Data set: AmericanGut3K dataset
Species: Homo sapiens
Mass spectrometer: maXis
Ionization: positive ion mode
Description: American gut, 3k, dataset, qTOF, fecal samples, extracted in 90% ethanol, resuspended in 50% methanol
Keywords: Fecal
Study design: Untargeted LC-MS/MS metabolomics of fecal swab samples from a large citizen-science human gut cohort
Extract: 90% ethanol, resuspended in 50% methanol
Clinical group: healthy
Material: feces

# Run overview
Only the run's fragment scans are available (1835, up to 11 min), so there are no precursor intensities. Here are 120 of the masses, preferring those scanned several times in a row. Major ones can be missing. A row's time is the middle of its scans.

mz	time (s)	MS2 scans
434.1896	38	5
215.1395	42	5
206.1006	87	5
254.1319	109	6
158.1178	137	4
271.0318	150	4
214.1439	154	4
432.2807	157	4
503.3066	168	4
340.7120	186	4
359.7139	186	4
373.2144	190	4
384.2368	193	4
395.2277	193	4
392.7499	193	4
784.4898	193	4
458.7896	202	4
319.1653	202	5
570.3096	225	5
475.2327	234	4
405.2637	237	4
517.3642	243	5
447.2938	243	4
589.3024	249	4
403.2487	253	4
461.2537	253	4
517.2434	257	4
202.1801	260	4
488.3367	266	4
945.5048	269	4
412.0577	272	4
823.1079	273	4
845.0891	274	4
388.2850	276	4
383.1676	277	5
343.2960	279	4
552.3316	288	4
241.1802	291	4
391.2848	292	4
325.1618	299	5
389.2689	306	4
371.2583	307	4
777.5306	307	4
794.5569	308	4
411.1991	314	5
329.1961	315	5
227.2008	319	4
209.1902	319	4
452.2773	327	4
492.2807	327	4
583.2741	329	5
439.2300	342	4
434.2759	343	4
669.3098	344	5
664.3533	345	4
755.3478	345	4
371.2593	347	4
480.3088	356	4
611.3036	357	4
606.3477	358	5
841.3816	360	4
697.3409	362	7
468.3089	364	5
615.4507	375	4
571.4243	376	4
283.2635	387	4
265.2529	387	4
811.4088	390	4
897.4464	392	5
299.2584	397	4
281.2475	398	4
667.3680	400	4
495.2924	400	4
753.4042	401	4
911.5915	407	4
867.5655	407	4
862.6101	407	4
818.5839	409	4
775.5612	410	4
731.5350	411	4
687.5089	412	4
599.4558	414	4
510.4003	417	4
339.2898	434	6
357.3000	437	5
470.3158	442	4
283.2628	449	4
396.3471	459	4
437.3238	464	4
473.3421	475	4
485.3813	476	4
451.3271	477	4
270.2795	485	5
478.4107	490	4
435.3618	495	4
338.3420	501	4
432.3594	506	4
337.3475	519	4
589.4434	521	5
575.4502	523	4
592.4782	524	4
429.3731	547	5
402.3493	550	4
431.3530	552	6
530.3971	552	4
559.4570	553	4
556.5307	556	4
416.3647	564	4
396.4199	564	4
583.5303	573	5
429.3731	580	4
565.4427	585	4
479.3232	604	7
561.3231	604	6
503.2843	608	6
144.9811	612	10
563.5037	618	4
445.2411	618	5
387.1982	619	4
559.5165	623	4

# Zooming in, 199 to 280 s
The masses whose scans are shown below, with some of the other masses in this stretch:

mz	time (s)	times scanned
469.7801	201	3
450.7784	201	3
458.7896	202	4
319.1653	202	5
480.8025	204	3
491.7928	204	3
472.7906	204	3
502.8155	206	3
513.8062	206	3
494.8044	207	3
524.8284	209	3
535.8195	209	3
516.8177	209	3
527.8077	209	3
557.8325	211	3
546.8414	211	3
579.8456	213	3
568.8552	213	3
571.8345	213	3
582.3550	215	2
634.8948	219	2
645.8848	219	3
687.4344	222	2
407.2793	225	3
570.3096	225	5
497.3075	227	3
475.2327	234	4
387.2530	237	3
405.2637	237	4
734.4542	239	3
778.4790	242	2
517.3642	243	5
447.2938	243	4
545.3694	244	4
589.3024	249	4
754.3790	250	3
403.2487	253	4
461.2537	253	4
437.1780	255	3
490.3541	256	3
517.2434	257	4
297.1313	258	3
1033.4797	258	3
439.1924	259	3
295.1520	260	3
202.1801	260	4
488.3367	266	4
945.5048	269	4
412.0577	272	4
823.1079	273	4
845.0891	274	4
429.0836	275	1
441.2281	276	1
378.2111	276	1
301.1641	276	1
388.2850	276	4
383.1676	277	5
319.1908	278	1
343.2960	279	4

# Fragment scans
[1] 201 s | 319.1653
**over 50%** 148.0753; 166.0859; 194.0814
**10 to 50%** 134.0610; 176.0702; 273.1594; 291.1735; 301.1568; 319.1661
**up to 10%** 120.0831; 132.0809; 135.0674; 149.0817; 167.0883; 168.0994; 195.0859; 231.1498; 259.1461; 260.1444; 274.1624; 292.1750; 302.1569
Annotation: Ion C17H23N2O4+, likely [M+H]+ of C17H22N2O4; structure open. Confidence 0.96.
Fragment ions:
  132.0809 C9H10N+
  134.0610 C8H8NO+
  148.0753 C9H10NO+
  166.0859 C9H12NO2+
  176.0702 C10H10NO2+
  194.0814 C10H12NO3+
  231.1498 C14H19N2O+ (C3H4O3 lost)
  273.1594 C16H21N2O2+ (CH2O2 lost)
  319.1661 C17H23N2O4+ (precursor)

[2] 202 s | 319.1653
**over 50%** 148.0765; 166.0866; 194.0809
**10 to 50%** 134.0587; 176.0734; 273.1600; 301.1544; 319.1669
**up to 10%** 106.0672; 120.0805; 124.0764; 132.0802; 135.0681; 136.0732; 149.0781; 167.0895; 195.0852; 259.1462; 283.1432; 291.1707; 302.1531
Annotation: Ion C17H23N2O4+, likely [M+H]+ of C17H22N2O4; structure open. Confidence 0.96.
Fragment ions:
  124.0764 C7H10NO+
  148.0765 C9H10NO+
  166.0866 C9H12NO2+
  194.0809 C10H12NO3+
  273.1600 C16H21N2O2+ (CH2O2 lost)
  283.1432 C17H19N2O2+ (2 H2O lost)
  291.1707 C16H23N2O3+ (CO lost)
  301.1544 C17H21N2O3+ (H2O lost)
  319.1669 C17H23N2O4+ (precursor)

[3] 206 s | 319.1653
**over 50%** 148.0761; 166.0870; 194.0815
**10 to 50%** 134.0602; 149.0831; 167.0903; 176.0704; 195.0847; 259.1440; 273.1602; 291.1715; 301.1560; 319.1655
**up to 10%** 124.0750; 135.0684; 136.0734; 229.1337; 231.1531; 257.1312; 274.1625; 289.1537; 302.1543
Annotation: Ion C17H23N2O4+, likely [M+H]+ of C17H22N2O4; structure open. Confidence 0.95.
Fragment ions:
  124.0750 C7H10NO+
  134.0602 C8H8NO+
  148.0761 C9H10NO+
  149.0831 C9H11NO+•
  166.0870 C9H12NO2+
  176.0704 C10H10NO2+
  194.0815 C10H12NO3+
  229.1337 C14H17N2O+ (C3H6O3 lost)
  259.1440 C15H19N2O2+ (C2H4O2 lost)
  273.1602 C16H21N2O2+ (CH2O2 lost)
  289.1537 C16H21N2O3+ (CH2O lost)
  291.1715 C16H23N2O3+ (CO lost)
  301.1560 C17H21N2O3+ (H2O lost)
  319.1655 C17H23N2O4+ (precursor)

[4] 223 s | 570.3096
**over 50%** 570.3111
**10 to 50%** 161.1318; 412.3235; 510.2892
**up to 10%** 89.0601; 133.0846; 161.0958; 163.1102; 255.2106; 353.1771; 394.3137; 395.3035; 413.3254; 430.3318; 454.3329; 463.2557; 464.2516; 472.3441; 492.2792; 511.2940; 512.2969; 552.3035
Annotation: Ion C29H48NO8S+, likely [M+H]+ of C29H47NO8S; structure open. Confidence 0.91. Class: Steroids and steroid derivatives.
Fragment ions:
  161.0958 C11H13O+
  161.1318 C12H17+
  255.2106 C19H27+
  353.1771 C19H29O4S+
  394.3137 C24H44NOS+
  430.3318 C27H44NO3+
  463.2557 C25H37NO7+•
  472.3441 C29H46NO4+ (H2O4S lost)
  492.2792 C27H42NO5S+ (C2H6O3 lost)
  510.2892 C27H44NO6S+ (C2H4O2 lost)
  570.3111 C29H48NO8S+ (precursor)

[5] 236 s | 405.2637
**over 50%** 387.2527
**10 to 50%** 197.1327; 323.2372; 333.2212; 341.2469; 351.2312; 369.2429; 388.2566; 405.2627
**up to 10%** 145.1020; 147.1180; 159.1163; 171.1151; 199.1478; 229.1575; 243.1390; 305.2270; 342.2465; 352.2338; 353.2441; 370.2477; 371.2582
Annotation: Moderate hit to 3a-7,12-diketo-cholanic-acid, CC(CCC(=O)O)C1CCC2C3C(=O)CC4CC(O)CCC4(C)C3CC(=O)C12C; C24H36O5 as [M+H]+. The formula is firmer than the structure. Alternative with the same formula: CC(CCC(=O)O)C1CCC2C3C(=O)C(=O)C4CC(O)CCC4(C)C3CCC12C.
Fragment ions:
  197.1327 C15H17+
  199.1478 C15H19+
  243.1390 C16H19O2+
  305.2270 C23H29+
  323.2372 C23H31O+
  333.2212 C24H29O+
  341.2469 C23H33O2+ (CH2O2 + H2O lost)
  351.2312 C24H31O2+ (3 H2O lost)
  369.2429 C24H33O3+ (2 H2O lost)
  387.2527 C24H35O4+ (H2O lost)
  405.2627 C24H37O5+ (precursor)

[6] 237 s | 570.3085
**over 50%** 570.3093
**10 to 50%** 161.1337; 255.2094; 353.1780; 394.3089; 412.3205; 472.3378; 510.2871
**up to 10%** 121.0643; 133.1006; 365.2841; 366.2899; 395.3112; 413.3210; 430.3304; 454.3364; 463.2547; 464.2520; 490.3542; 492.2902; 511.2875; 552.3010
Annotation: Ion C29H48NO8S+, likely [M+H]+ of C29H47NO8S; structure open. Confidence 0.92. Class: Steroids and steroid derivatives.
Fragment ions:
  121.0643 C8H9O+
  353.1780 C19H29O4S+
  365.2841 C26H37O+
  394.3089 C24H42O4+•
  412.3205 C27H42NO2+
  430.3304 C27H44NO3+
  454.3364 C26H48NO3S+
  490.3542 C29H48NO5+ (SO3 lost)
  510.2871 C27H44NO6S+ (C2H4O2 lost)
  552.3010 C29H46NO7S+ (H2O lost)
  570.3093 C29H48NO8S+ (precursor)

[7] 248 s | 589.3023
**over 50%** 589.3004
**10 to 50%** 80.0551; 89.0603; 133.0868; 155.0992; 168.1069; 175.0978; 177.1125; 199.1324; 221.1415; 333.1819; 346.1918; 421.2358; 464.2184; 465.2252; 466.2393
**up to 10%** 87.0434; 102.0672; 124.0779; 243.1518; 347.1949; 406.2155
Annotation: Ion C33H41N4O6+, likely [M+H]+ of C33H40N4O6; structure open. Confidence 0.96. Class: Tetrapyrroles and derivatives.
Fragment ions:
  87.0434 C4H7O2+
  175.0978 C9H11N4+
  199.1324 C11H19O3+
  221.1415 C13H19NO2+•
  333.1819 C18H25N2O4+
  346.1918 C22H24N3O+
  421.2358 C25H31N3O3+•
  464.2184 C26H30N3O5+
  465.2252 C26H31N3O5+•
  466.2393 C31H32NO3+
  589.3004 C33H41N4O6+ (precursor)

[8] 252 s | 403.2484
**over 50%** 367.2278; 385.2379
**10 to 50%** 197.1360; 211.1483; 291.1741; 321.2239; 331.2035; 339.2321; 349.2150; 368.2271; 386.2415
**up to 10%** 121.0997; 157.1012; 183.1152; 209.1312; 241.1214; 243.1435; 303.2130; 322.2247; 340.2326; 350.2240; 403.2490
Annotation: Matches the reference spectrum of Dehydrocholic acid. Formula C24H34O5, ion [M+H]+, structure CC(CCC(=O)O)C1CCC2C3C(=O)CC4CC(=O)CCC4(C)C3CC(=O)C12C.
Fragment ions:
  157.1012 C12H13+
  211.1483 C16H19+
  291.1741 C21H23O+
  339.2321 C23H31O2+ (CH2O2 + H2O lost)
  349.2150 C24H29O2+ (3 H2O lost)
  367.2278 C24H31O3+ (2 H2O lost)
  385.2379 C24H33O4+ (H2O lost)
  403.2490 C24H35O5+ (precursor)

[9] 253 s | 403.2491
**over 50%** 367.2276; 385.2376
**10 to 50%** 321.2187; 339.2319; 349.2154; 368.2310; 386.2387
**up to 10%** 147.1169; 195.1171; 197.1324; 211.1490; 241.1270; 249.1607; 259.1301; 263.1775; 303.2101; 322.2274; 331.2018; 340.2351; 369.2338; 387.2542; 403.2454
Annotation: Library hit: Dehydrocholic acid; C24H34O5; [M+H]+; CC(CCC(=O)O)C1CCC2C3C(=O)CC4CC(=O)CCC4(C)C3CC(=O)C12C.
Fragment ions:
  147.1169 C11H15+
  195.1171 C15H15+
  197.1324 C15H17+
  211.1490 C16H19+
  303.2101 C23H27+
  339.2319 C23H31O2+ (CH2O2 + H2O lost)
  349.2154 C24H29O2+ (3 H2O lost)
  367.2276 C24H31O3+ (2 H2O lost)
  385.2376 C24H33O4+ (H2O lost)
  403.2454 C24H35O5+ (precursor)

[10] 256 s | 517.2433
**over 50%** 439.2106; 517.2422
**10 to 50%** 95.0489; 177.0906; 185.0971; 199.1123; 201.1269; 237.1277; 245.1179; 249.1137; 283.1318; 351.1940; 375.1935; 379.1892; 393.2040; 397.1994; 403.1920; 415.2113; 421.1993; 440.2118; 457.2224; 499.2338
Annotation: Ion C28H37O9+, likely [M+H]+ of C28H36O9; structure open. Confidence 0.95.
Fragment ions:
  95.0489 C6H7O+
  177.0906 C11H13O2+
  185.0971 C13H13O+
  199.1123 C14H15O+
  201.1269 C14H17O+
  237.1277 C17H17O+
  245.1179 C15H17O3+
  379.1892 C24H27O4+
  403.1920 C26H27O4+
  415.2113 C24H31O6+
  439.2106 C26H31O6+ (C2H6O3 lost)
  457.2224 C26H33O7+ (C2H4O2 lost)
  499.2338 C28H35O8+ (H2O lost)
  517.2422 C28H37O9+ (precursor)

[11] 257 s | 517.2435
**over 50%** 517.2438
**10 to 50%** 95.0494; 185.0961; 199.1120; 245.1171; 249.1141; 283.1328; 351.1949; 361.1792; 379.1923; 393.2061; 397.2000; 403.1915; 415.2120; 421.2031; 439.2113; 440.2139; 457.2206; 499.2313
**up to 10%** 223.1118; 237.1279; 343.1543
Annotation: Ion C28H37O9+, likely [M+H]+ of C28H36O9; structure open. Confidence 0.95.
Fragment ions:
  95.0494 C6H7O+
  185.0961 C13H13O+
  199.1120 C14H15O+
  223.1118 C16H15O+
  237.1279 C17H17O+
  245.1171 C15H17O3+
  283.1328 C18H19O3+
  343.1543 C20H23O5+
  351.1949 C23H27O3+
  393.2061 C25H29O4+
  397.2000 C24H29O5+
  403.1915 C26H27O4+
  415.2120 C24H31O6+
  439.2113 C26H31O6+ (C2H6O3 lost)
  457.2206 C26H33O7+ (C2H4O2 lost)
  499.2313 C28H35O8+ (H2O lost)
  517.2438 C28H37O9+ (precursor)

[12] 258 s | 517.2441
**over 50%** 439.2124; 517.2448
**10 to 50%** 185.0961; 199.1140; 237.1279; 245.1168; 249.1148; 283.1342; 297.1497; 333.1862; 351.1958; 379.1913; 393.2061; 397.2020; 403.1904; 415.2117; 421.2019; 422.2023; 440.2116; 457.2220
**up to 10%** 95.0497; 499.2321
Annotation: Ion C28H37O9+, likely [M+H]+ of C28H36O9; structure open. Confidence 0.96.
Fragment ions:
  95.0497 C6H7O+
  185.0961 C13H13O+
  237.1279 C17H17O+
  245.1168 C15H17O3+
  283.1342 C18H19O3+
  297.1497 C19H21O3+
  333.1862 C23H25O2+
  351.1958 C23H27O3+
  379.1913 C24H27O4+
  393.2061 C25H29O4+
  397.2020 C24H29O5+
  403.1904 C26H27O4+
  415.2117 C24H31O6+
  421.2019 C26H29O5+
  439.2124 C26H31O6+ (C2H6O3 lost)
  457.2220 C26H33O7+ (C2H4O2 lost)
  499.2321 C28H35O8+ (H2O lost)
  517.2448 C28H37O9+ (precursor)

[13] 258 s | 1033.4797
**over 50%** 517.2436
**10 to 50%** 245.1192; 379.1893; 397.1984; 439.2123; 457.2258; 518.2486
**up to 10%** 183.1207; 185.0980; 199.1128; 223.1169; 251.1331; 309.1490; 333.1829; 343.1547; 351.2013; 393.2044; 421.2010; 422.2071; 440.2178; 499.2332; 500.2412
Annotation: Appears at about the same time as scan 10, and the two masses fit one molecule, C28H36O9, as [M+H]+ there and [2M+H]+ here. That would make the ion C56H73O18+.
Fragment ions:
  199.1128 C14H15O+
  223.1169 C9H19O6+
  309.1490 C20H21O3+
  343.1547 C20H23O5+
  351.2013 C16H31O8+
  379.1893 C24H27O4+
  421.2010 C26H29O5+
  439.2123 C26H31O6+
  499.2332 C28H35O8+
  517.2436 C28H37O9+

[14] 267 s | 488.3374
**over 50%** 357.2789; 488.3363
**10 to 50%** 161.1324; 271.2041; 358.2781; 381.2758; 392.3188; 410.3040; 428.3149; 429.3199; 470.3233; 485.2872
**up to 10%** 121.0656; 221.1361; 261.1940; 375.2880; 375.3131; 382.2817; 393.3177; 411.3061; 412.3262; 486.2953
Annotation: Ion formula C29H46NO5+; adduct and structure open. Confidence 0.96. Class: Steroids and steroid derivatives.
Fragment ions:
  121.0656 C8H9O+
  161.1324 C12H17+
  357.2789 C24H37O2+
  410.3040 C27H40NO2+ (C2H6O3 lost)
  428.3149 C27H42NO3+ (C2H4O2 lost)
  488.3363 C29H46NO5+ (precursor)

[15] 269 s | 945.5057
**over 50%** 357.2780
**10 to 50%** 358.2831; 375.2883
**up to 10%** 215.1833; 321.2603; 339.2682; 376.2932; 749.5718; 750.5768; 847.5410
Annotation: Ion formula C48H81O14S2+; adduct and structure open. Confidence 0.99. Class: Steroids and steroid derivatives.
Ranked candidates for C24H40O7S [2M+H]+:
  Ursodeoxycholic acid 3-sulfate, CC(CCC(=O)O)C1CCC2C3C(O)CC4CC(OS(=O)(=O)O)CCC4(C)C3CCC12C 13%
  CC(CCC(=O)O)C1CCC2C3CCC4CC(OS(=O)(=O)O)CCC4(C)C3CC(O)C12C 12%
  deoxycholic acid 12-sulfate, CC(CCC(=O)O)C1CCC2C3CCC4CC(O)CCC4(C)C3CC(OS(=O)(=O)O)C12C 6%
  Chenodeoxycholic acid sulfate, CC(CCC(=O)O)C1CCC2C3C(OS(=O)(=O)O)CC4CC(O)CCC4(C)C3CCC12C 4%
  not listed 65%
Fragment ions:
  339.2682 C24H35O+
  357.2780 C24H37O2+
  375.2883 C24H39O3+

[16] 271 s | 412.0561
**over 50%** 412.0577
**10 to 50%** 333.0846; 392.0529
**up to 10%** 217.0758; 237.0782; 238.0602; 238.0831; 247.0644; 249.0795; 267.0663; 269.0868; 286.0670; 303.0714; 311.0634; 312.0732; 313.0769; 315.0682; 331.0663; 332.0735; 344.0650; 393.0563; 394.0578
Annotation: Likely Carboxylic acid celecoxib, NS(=O)(=O)c1ccc(-n2nc(C(F)(F)F)cc2-c2ccc(C(=O)O)cc2)cc1 (C17H12F3N3O4S, [M+H]+). Confidence 0.78.
Ranked candidates for C17H12F3N3O4S [M+H]+:
  Carboxylic acid celecoxib, NS(=O)(=O)c1ccc(-n2nc(C(F)(F)F)cc2-c2ccc(C(=O)O)cc2)cc1 78%
  not listed 22%
Fragment ions:
  217.0758 C15H9N2+
  267.0663 C16H11O4+
  286.0670 C16H10F2NO2+
  312.0732 C17H9F3N3+
  315.0682 C15H13N3O3S+•
  331.0663 C17H11F2NO4+•
  332.0735 C17H12F2NO4+ (HFN2S lost)
  333.0846 C17H12F3N2O2+ (*c1ccc(-n2nc(C(F)(F)F)cc2-c2ccc(C(=O)O)cc2)cc1)
  344.0650 C17H9F3N3O2+
  392.0529 C17H12F2N3O4S+ (HF lost)
  412.0577 C17H13F3N3O4S+ (precursor)

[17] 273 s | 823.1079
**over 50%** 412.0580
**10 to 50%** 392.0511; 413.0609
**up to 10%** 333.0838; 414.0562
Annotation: Elutes with scan 16, and the two masses fit one molecule, C17H12F3N3O4S, as [M+H]+ there and [2M+H]+ here. So this ion is probably C34H25F6N6O8S2+.

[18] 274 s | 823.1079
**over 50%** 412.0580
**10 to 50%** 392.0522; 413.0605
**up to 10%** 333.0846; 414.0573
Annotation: Elutes with scan 16, and the two masses fit one molecule, C17H12F3N3O4S, as [M+H]+ there and [2M+H]+ here. That would make the ion C34H25F6N6O8S2+.

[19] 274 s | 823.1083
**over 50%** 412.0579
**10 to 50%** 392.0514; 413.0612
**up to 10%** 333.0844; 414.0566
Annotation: Appears at about the same time as scan 16, and together they fit one molecule, C17H12F3N3O4S, as [M+H]+ there and [2M+H]+ here. That would make the ion C34H25F6N6O8S2+.

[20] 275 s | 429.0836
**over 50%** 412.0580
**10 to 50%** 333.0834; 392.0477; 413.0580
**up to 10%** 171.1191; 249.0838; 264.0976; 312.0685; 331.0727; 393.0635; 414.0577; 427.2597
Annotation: Appears at about the same time as scan 16, and the two masses fit one molecule, C17H12F3N3O4S, as [M+H]+ there and [M+NH4]+ here. Without that clue: Ranked ion formulas (unconfirmed): C17H18N4NaO6S+, score 0.12. Precursor loses NH3 to 412.0580.

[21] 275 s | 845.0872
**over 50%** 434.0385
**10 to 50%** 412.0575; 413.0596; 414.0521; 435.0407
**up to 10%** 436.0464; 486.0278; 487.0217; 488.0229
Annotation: Appears at about the same time as scan 16, and the two masses fit one molecule, C17H12F3N3O4S, as [M+H]+ there and [2M+Na]+ here. So this ion is probably C34H24F6N6NaO8S2+.

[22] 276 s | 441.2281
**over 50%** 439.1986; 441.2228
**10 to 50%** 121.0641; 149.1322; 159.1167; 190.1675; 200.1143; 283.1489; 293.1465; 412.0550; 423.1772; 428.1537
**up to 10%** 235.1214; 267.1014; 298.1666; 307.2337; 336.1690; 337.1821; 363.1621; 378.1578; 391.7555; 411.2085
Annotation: Small ions: 159.1167 C12H15+, 149.1322 C11H17+.

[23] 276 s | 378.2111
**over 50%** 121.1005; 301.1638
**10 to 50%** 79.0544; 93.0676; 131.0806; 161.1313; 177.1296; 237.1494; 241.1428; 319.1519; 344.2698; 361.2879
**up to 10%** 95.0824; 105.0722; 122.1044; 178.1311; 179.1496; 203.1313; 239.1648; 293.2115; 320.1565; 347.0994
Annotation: Ion C17H32NO8+, likely [M+NH4]+ of C17H28O8; structure open. This scan alone may not settle the call. Confidence 0.89.
Ranked candidates for C17H28O8 [M+NH4]+:
  [5-acetyloxy-3,3-bis(2-acetyloxyethyl)pentyl] acetate, CC(=O)OCCC(CCOC(C)=O)(CCOC(C)=O)CCOC(C)=O 12%
  4,6,8-triacetyloxynonan-2-yl acetate, CC(=O)OC(C)CC(CC(CC(C)OC(C)=O)OC(C)=O)OC(C)=O 9%
  [(2R,3R,4R,5S)-3,4,5-triacetyloxynonan-2-yl] acetate, CCCCC(OC(C)=O)C(OC(C)=O)C(OC(C)=O)C(C)OC(C)=O 5%
  not listed 74%
Fragment ions:
  79.0544 C6H7+
  121.1005 C9H13+
  237.1494 C14H21O3+
  239.1648 C14H23O3+
  241.1428 C13H21O4+
  301.1638 C15H25O6+ (C2H7NO2 lost)

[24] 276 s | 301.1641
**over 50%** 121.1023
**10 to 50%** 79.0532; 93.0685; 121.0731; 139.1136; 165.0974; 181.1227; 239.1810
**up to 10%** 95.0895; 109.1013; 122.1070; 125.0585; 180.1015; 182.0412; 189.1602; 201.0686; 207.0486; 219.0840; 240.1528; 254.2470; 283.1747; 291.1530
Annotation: Ion formula C15H25O6+; adduct and structure open. This scan alone may not settle the call.

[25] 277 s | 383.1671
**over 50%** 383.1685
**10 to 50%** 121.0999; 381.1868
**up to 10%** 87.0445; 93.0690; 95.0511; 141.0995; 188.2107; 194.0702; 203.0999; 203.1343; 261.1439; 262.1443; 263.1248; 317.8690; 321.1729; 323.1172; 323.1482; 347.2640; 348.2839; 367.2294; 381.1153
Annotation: Appears at about the same time as scan 23, and the two masses fit one molecule, C17H28O8, as [M+NH4]+ there and [M+Na]+ here. The ion is then C17H28NaO8+.

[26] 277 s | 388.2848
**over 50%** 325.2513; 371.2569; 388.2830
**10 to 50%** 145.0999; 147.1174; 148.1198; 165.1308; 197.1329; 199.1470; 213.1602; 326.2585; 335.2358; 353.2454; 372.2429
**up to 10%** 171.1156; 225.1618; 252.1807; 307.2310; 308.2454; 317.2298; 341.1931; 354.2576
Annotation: Ion formula C24H38NO3+; adduct and structure open. This scan alone may not settle the call.

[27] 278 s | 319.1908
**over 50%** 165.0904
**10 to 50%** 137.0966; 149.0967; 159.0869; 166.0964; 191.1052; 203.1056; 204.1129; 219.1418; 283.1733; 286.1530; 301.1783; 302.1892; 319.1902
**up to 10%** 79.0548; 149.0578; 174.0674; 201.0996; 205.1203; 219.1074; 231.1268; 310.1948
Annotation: Ion C19H27O4+, likely [M+H]+ of C19H26O4; structure open.

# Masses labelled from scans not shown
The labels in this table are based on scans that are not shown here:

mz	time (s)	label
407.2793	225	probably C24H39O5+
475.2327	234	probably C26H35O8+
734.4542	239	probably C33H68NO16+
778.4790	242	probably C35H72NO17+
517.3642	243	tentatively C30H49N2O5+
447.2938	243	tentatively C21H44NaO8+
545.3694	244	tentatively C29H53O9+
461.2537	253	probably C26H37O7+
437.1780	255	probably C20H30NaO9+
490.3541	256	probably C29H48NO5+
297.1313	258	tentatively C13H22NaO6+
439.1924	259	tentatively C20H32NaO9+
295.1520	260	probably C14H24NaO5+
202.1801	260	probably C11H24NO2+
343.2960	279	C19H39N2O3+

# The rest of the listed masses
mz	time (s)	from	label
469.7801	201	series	probably a PEG-type polymer or detergent, in a series 44.026 Da apart in neutral mass
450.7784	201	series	probably a PEG-type polymer or detergent, in a series 44.026 Da apart in neutral mass
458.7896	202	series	probably a PEG-type polymer or detergent, in a series 44.026 Da apart in neutral mass
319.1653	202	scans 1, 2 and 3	probably C17H22N2O4 [M+H]+
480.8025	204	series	probably a PEG-type polymer or detergent, in a series 44.026 Da apart in neutral mass
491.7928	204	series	probably a PEG-type polymer or detergent, in a series 44.026 Da apart in neutral mass
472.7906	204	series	probably a PEG-type polymer or detergent, in a series 44.026 Da apart in neutral mass
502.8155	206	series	probably a PEG-type polymer or detergent, in a series 44.026 Da apart in neutral mass
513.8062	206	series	probably a PEG-type polymer or detergent, in a series 44.026 Da apart in neutral mass
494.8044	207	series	probably a PEG-type polymer or detergent, in a series 44.026 Da apart in neutral mass
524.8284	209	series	probably a PEG-type polymer or detergent, in a series 44.026 Da apart in neutral mass
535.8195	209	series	probably a PEG-type polymer or detergent, in a series 44.026 Da apart in neutral mass
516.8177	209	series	probably a PEG-type polymer or detergent, in a series 44.026 Da apart in neutral mass
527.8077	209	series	probably a PEG-type polymer or detergent, in a series 44.026 Da apart in neutral mass
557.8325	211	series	probably a PEG-type polymer or detergent, in a series 44.026 Da apart in neutral mass
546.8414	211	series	probably a PEG-type polymer or detergent, in a series 44.026 Da apart in neutral mass
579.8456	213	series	probably a PEG-type polymer or detergent, in a series 44.026 Da apart in neutral mass
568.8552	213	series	probably a PEG-type polymer or detergent, in a series 44.026 Da apart in neutral mass
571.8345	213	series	probably a PEG-type polymer or detergent, in a series 44.026 Da apart in neutral mass
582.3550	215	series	probably a PEG-type polymer or detergent, in a series 44.026 Da apart in neutral mass
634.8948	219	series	probably a PEG-type polymer or detergent, in a series 44.026 Da apart in neutral mass
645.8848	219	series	probably a PEG-type polymer or detergent, in a series 44.026 Da apart in neutral mass
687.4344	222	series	probably a PEG-type polymer or detergent, in a series 44.026 Da apart in neutral mass
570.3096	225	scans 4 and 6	probably C29H47NO8S [M+H]+
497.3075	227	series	probably a PEG-type polymer or detergent, in a series 44.026 Da apart in neutral mass
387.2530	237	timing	probably [M+H-H2O]+ of the molecule that gives 405.2637 (tentatively 3a-7,12-diketo-cholanic-acid or an isomer)
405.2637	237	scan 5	tentatively 3a-7,12-diketo-cholanic-acid or an isomer, C24H36O5 [M+H]+
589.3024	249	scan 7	probably C33H40N4O6 [M+H]+
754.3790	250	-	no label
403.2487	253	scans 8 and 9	putatively Dehydrocholic acid, C24H34O5 [M+H]+
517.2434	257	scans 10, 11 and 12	probably C28H36O9 [M+H]+
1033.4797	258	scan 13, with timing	probably [2M+H]+ of the molecule that gives 517.2434 (C28H36O9)
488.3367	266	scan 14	C29H46NO5+
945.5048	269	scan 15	C48H81O14S2+
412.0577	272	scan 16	likely Carboxylic acid celecoxib, C17H12F3N3O4S [M+H]+
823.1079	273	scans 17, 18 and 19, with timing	probably [2M+H]+ of the molecule that gives 412.0577 (likely Carboxylic acid celecoxib)
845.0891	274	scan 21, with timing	probably [2M+Na]+ of the molecule that gives 412.0577 (likely Carboxylic acid celecoxib)
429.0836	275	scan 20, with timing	probably [M+NH4]+ of the molecule that gives 412.0577 (likely Carboxylic acid celecoxib)
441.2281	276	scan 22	no label
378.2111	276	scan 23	probably C17H28O8 [M+NH4]+
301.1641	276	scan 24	probably C15H25O6+
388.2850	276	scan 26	probably C24H38NO3+
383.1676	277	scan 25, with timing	probably [M+Na]+ of the molecule that gives 378.2111 (C17H28O8)
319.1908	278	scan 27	probably C19H26O4 [M+H]+

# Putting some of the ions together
- At 237 s, 2 masses probably come from one molecule, tentatively 3a-7,12-diketo-cholanic-acid or an isomer (C24H36O5): 405.2637 [M+H]+ and 387.2530 [M+H-H2O]+.
- At 257 s, 2 masses probably come from one molecule, C28H36O9: 517.2434 [M+H]+ and 1033.4797 [2M+H]+.
- At 272 s, 4 masses probably come from one molecule, likely Carboxylic acid celecoxib (C17H12F3N3O4S): 412.0577 [M+H]+, 429.0836 [M+NH4]+, 823.1079 [2M+H]+ and 845.0891 [2M+Na]+.
- At 276 s, 2 masses probably come from one molecule, C17H28O8: 378.2111 [M+NH4]+ and 383.1676 [M+Na]+.